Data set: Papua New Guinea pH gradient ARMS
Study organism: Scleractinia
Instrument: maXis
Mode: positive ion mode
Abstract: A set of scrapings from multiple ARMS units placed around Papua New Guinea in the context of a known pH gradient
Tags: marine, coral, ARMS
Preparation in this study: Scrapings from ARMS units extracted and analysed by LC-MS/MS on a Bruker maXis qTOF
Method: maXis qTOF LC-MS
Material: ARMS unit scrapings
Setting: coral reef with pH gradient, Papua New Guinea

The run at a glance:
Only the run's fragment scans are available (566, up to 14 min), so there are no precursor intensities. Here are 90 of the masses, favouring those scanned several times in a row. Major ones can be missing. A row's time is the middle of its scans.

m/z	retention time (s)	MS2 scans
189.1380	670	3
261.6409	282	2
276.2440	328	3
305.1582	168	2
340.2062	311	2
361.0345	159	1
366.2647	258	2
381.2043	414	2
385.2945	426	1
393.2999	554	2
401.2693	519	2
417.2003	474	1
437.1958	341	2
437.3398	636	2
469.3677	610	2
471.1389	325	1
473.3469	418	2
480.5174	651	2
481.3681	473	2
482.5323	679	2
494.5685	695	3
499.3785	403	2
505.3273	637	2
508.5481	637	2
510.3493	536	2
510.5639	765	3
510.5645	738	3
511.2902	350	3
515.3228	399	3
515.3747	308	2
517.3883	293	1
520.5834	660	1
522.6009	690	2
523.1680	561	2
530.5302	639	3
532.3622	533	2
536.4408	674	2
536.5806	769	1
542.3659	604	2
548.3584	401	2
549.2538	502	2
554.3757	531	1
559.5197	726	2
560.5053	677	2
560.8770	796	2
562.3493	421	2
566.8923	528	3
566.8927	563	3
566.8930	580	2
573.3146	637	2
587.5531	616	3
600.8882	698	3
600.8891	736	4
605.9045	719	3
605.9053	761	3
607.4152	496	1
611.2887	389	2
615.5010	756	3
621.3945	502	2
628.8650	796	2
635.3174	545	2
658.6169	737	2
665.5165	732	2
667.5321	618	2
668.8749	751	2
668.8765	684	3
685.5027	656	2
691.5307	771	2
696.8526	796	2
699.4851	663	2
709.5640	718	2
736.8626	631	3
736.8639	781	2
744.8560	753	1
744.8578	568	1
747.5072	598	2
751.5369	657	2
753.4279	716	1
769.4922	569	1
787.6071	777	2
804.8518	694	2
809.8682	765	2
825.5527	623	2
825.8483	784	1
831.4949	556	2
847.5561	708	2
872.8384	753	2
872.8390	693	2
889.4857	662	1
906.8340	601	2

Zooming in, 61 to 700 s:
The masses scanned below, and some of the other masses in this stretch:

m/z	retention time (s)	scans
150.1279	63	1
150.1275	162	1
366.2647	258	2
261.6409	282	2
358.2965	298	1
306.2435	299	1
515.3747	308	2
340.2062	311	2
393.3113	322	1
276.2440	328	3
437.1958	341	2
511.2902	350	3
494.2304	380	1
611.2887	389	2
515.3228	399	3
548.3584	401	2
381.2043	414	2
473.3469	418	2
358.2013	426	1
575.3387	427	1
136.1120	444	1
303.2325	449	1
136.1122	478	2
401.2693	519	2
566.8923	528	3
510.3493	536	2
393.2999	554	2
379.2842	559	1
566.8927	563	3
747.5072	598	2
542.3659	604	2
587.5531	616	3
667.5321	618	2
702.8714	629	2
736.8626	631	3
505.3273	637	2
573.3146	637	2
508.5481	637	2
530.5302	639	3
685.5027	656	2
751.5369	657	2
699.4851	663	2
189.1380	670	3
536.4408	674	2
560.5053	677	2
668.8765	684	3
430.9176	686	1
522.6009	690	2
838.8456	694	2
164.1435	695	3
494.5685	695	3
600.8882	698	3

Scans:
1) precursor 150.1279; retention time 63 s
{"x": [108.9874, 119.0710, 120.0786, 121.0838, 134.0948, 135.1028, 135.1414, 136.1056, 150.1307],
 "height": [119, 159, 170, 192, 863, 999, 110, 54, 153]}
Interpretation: Ion formula C10H16N+; adduct and structure open. Likely class: Pyridines and derivatives.
Peak formulas, by exact mass: m/z 134.0948 C9H12N+ (loss of CH4) | m/z 120.0786 C8H10N+ (loss of C2H6)

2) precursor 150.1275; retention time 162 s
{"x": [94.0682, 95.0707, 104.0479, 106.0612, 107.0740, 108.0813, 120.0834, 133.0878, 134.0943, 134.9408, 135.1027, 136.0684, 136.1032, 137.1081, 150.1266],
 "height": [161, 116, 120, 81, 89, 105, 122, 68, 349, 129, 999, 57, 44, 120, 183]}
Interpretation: Ion formula C10H16N+; adduct and structure open.
Peak formulas, by exact mass: m/z 150.1266 C10H16N+ precursor | m/z 134.0943 C9H12N+ (loss of CH4) | m/z 108.0813 C7H10N+ (loss of C3H6)

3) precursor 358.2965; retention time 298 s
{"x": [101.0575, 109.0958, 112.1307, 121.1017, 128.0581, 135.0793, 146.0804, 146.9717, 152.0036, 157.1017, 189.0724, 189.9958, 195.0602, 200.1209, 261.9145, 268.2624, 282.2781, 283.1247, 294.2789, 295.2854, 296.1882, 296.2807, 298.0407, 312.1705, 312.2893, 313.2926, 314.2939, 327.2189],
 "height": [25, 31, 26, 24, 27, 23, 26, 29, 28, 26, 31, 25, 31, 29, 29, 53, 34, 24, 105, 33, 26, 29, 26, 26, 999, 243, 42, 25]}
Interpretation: Best ion formula, uncertain: C20H40NO4+. Likely class: Carboxylic acids and derivatives.
Peak formulas, by exact mass: m/z 312.2893 C19H38NO2+ (loss of CH2O2) | m/z 294.2789 C19H36NO+ (loss of CH2O2 + H2O) | m/z 268.2624 C17H34NO+ (loss of C3H6O3)

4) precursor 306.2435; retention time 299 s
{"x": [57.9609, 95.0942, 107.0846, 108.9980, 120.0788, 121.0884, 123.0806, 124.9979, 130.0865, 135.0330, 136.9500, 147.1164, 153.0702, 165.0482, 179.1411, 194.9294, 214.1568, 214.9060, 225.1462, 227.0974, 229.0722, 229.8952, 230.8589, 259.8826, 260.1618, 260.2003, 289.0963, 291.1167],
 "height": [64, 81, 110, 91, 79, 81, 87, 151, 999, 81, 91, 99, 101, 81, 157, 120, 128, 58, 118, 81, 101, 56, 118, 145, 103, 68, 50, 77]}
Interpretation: Best ion formula, uncertain: C19H32NO2+.
Peak formulas, by exact mass: m/z 260.2003 C17H26NO+ (loss of C2H6O) | m/z 179.1411 C12H19O+ | m/z 153.0702 C12H9+ | m/z 147.1164 C11H15+ | m/z 130.0865 C6H12NO2+ | m/z 123.0806 C8H11O+ | m/z 120.0788 C8H10N+ | m/z 107.0846 C8H11+

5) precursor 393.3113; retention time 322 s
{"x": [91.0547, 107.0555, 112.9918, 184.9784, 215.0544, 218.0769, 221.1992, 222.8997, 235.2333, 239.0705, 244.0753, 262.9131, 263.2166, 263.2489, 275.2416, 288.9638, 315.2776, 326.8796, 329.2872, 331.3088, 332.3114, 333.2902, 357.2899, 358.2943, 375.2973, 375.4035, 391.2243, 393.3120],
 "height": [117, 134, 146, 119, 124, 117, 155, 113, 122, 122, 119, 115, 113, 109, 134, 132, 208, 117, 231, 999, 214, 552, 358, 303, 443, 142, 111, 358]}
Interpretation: Best ion formula, uncertain: C23H41N2O3+.
Peak formulas, by exact mass: m/z 393.3120 C23H41N2O3+ precursor | m/z 375.2973 C23H39N2O2+ (loss of H2O) | m/z 357.2899 C23H37N2O+ (loss of 2 H2O) | m/z 333.2902 C21H37N2O+ (loss of C2H4O2) | m/z 331.3088 C22H39N2+ (loss of CH2O3) | m/z 315.2776 C21H35N2+ (loss of C2H6O3) | m/z 263.2489 C17H31N2+ | m/z 221.1992 C14H25N2+ | m/z 91.0547 C7H7+

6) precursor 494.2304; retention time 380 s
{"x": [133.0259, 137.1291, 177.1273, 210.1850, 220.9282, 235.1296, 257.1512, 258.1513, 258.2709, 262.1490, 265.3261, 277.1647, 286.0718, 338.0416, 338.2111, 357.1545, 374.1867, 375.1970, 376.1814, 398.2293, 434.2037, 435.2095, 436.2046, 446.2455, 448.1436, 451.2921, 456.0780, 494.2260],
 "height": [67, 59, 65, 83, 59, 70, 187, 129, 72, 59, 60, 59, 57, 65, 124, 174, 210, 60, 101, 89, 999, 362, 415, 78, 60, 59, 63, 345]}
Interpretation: Best ion formula, uncertain: C24H38ClNNaO6+. A better scan would help confirm this.
Peak formulas, by exact mass: m/z 494.2260 C24H38ClNNaO6+ precursor | m/z 434.2037 C22H34ClNNaO4+ (loss of C2H4O2) | m/z 338.0416 C13H14ClNNaO6+ | m/z 277.1647 C13H25O6+ | m/z 210.1850 C13H24NO+ | m/z 177.1273 C12H17O+ | m/z 133.0259 C6H6NaO2+

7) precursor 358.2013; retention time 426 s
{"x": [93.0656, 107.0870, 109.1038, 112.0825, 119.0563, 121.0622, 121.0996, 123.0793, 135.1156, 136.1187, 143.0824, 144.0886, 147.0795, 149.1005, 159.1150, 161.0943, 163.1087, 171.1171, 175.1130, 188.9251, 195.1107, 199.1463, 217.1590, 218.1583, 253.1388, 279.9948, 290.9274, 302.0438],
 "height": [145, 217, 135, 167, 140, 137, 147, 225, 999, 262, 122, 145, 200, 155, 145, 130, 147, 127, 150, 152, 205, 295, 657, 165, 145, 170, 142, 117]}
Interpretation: Best ion formula, uncertain: C21H28NO4+.
Peak formulas, by exact mass: m/z 217.1590 C15H21O+ | m/z 199.1463 C15H19+ | m/z 175.1130 C12H15O+ | m/z 171.1171 C13H15+ | m/z 161.0943 C11H13O+ | m/z 159.1150 C12H15+ | m/z 147.0795 C10H11O+ | m/z 135.1156 C10H15+ | m/z 123.0793 C8H11O+ | m/z 121.0996 C9H13+ | m/z 107.0870 C8H11+

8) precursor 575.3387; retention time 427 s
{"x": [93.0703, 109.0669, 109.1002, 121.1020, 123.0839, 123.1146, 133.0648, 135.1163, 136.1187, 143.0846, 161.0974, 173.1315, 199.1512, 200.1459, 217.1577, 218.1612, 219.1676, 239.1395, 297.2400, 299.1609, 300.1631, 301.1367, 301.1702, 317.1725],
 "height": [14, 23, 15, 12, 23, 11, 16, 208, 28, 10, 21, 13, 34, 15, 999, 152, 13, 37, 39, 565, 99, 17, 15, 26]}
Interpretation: Ion formula C34H48NaO6+; adduct and structure open.
Peak formulas, by exact mass: m/z 135.1163 C10H15+

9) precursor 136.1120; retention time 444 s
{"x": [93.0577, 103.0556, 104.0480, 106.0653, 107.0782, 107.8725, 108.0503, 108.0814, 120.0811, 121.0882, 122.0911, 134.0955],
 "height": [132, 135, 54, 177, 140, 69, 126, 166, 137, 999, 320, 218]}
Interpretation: Ion formula C9H14N+; adduct and structure open. Likely class: Pyridines and derivatives.
Peak formulas, by exact mass: m/z 120.0811 C8H10N+ (loss of CH4) | m/z 108.0814 C7H10N+ (loss of C2H4) | m/z 106.0653 C7H8N+ (loss of C2H6)

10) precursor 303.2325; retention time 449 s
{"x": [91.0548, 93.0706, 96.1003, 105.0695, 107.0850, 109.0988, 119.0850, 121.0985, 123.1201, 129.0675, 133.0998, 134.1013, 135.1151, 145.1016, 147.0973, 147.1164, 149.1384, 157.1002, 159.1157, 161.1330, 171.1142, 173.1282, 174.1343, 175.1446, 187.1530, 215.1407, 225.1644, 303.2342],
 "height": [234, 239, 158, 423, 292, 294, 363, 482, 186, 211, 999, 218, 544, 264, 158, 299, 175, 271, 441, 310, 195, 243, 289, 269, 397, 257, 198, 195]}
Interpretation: Ion formula C20H31O2+; adduct and structure open.
Peak formulas, by exact mass: m/z 303.2342 C20H31O2+ precursor | m/z 225.1644 C17H21+ | m/z 215.1407 C15H19O+ (loss of C5H12O) | m/z 161.1330 C12H17+ | m/z 159.1157 C12H15+ | m/z 157.1002 C12H13+ | m/z 147.1164 C11H15+ | m/z 145.1016 C11H13+ | m/z 135.1151 C10H15+ | m/z 133.0998 C10H13+ | m/z 119.0850 C9H11+ | m/z 107.0850 C8H11+ | m/z 105.0695 C8H9+ | m/z 93.0706 C7H9+ | m/z 91.0548 C7H7+

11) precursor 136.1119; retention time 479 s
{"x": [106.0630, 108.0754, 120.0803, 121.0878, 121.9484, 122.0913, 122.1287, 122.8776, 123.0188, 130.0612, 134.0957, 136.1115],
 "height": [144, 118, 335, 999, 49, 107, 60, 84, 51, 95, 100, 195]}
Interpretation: Ion formula C9H14N+; adduct and structure open. Likely class: Pyridines and derivatives.
Peak formulas, by exact mass: m/z 136.1115 C9H14N+ precursor | m/z 120.0803 C8H10N+ (loss of CH4) | m/z 106.0630 C7H8N+ (loss of C2H6)

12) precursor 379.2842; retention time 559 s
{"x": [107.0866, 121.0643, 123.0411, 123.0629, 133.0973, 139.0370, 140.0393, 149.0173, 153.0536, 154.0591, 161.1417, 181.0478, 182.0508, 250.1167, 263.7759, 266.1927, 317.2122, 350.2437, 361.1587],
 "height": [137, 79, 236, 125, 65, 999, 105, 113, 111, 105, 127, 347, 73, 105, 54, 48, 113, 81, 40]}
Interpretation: Best ion formula, uncertain: C23H39O4+.
Peak formulas, by exact mass: m/z 317.2122 C20H29O3+ | m/z 181.0478 C9H9O4+ | m/z 153.0536 C8H9O3+ | m/z 139.0370 C7H7O3+ | m/z 123.0629 C4H11O4+ | m/z 121.0643 C8H9O+ | m/z 107.0866 C8H11+
Ranked candidates for C23H38O4 [M+H]+: Ardisiphenol A, CCCCCCCCCCCCCCCc1cc(O)cc(O)c1OC(C)=O: 0.12 | other: 0.88

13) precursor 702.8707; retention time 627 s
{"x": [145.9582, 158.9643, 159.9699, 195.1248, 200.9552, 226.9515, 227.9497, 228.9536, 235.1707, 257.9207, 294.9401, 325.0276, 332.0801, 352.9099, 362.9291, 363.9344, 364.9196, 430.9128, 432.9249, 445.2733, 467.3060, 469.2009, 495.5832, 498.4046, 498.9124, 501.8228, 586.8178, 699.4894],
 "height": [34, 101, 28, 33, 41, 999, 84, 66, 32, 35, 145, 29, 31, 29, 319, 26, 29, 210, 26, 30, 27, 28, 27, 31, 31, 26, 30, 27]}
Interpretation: Likely salt cluster ion: C10O10F15Na6+.

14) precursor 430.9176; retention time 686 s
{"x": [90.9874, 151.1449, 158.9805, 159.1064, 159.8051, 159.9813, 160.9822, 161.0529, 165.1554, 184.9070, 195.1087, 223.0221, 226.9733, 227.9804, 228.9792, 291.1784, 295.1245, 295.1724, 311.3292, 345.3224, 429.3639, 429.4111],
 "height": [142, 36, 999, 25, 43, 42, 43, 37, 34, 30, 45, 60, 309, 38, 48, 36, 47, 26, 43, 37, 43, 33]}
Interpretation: Likely salt cluster ion.

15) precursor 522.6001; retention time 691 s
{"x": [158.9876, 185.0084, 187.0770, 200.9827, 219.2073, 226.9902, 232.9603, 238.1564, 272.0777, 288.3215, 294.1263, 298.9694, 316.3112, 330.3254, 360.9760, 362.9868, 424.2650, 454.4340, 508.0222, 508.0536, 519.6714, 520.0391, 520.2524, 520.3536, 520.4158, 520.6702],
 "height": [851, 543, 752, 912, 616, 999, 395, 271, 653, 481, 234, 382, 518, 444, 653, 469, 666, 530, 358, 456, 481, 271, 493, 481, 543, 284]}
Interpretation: Best ion formula, uncertain: C36H76N+. A better scan would help confirm this.

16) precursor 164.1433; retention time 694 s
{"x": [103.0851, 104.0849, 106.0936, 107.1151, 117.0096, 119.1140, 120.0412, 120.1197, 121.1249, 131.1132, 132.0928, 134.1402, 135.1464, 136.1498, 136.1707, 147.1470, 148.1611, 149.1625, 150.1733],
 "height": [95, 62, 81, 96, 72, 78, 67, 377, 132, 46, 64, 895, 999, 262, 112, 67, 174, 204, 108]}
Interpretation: Best ion formula, uncertain: C11H18N+. A better scan would help confirm this. Some main peaks are unassigned, so the spectrum may be mixed.

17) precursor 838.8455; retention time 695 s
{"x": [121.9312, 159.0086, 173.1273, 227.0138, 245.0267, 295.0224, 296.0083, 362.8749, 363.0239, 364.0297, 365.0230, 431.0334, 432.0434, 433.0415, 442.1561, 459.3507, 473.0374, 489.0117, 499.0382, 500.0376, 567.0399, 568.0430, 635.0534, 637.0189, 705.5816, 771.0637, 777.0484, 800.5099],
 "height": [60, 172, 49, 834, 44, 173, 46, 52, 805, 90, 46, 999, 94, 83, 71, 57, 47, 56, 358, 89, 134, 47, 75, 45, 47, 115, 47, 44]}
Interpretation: Likely salt cluster ion: C12H8O20F6Na11+. A better scan would help confirm this.

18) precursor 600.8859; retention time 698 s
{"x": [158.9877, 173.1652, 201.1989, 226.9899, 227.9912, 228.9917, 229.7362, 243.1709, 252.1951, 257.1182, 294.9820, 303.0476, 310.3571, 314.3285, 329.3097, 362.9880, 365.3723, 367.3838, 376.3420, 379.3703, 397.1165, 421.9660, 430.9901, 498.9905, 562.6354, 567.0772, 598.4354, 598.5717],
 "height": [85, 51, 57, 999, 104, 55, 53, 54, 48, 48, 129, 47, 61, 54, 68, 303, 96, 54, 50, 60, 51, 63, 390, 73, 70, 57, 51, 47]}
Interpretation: Likely inorganic or metal-containing ion. A better scan would help confirm this.

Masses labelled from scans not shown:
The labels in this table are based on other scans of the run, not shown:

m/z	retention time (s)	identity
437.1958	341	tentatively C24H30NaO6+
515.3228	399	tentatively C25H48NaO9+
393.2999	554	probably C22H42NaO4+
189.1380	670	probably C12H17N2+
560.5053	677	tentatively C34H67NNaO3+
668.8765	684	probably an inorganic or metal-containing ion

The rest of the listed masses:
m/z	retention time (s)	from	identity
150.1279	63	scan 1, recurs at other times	C10H16N+ (perhaps background, or a peak's tail)
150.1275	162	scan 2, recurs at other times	C10H16N+ (perhaps background, or a peak's tail)
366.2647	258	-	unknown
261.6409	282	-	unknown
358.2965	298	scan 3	tentatively C20H40NO4+
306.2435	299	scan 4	tentatively C19H32NO2+
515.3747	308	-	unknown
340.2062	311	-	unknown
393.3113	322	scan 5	tentatively C23H41N2O3+
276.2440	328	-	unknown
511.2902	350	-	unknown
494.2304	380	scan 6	tentatively C24H38ClNNaO6+
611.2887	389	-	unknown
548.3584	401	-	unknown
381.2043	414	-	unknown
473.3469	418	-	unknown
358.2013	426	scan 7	tentatively C21H28NO4+
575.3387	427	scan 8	C34H48NaO6+
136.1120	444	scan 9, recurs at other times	C9H14N+ (perhaps background, or a peak's tail)
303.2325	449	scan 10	C20H31O2+
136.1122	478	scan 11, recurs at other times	C9H14N+ (perhaps background, or a peak's tail)
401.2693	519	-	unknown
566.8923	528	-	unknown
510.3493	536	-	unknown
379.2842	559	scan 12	tentatively C23H39O4+
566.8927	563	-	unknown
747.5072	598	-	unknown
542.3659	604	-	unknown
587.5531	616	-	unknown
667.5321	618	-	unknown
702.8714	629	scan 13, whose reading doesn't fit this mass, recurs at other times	unknown (perhaps background, or a peak's tail)
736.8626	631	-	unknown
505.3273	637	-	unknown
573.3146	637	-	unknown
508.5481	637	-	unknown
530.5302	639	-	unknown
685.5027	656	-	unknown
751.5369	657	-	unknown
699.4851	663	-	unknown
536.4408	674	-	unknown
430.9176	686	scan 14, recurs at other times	probably a salt cluster ion (perhaps background, or a peak's tail)
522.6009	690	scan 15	tentatively C36H76N+
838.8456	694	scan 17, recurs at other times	probably a salt cluster ion (perhaps background, or a peak's tail)
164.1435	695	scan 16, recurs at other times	tentatively C11H18N+ (the spectrum may be mixed) (perhaps background, or a peak's tail)
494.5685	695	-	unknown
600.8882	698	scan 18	probably an inorganic or metal-containing ion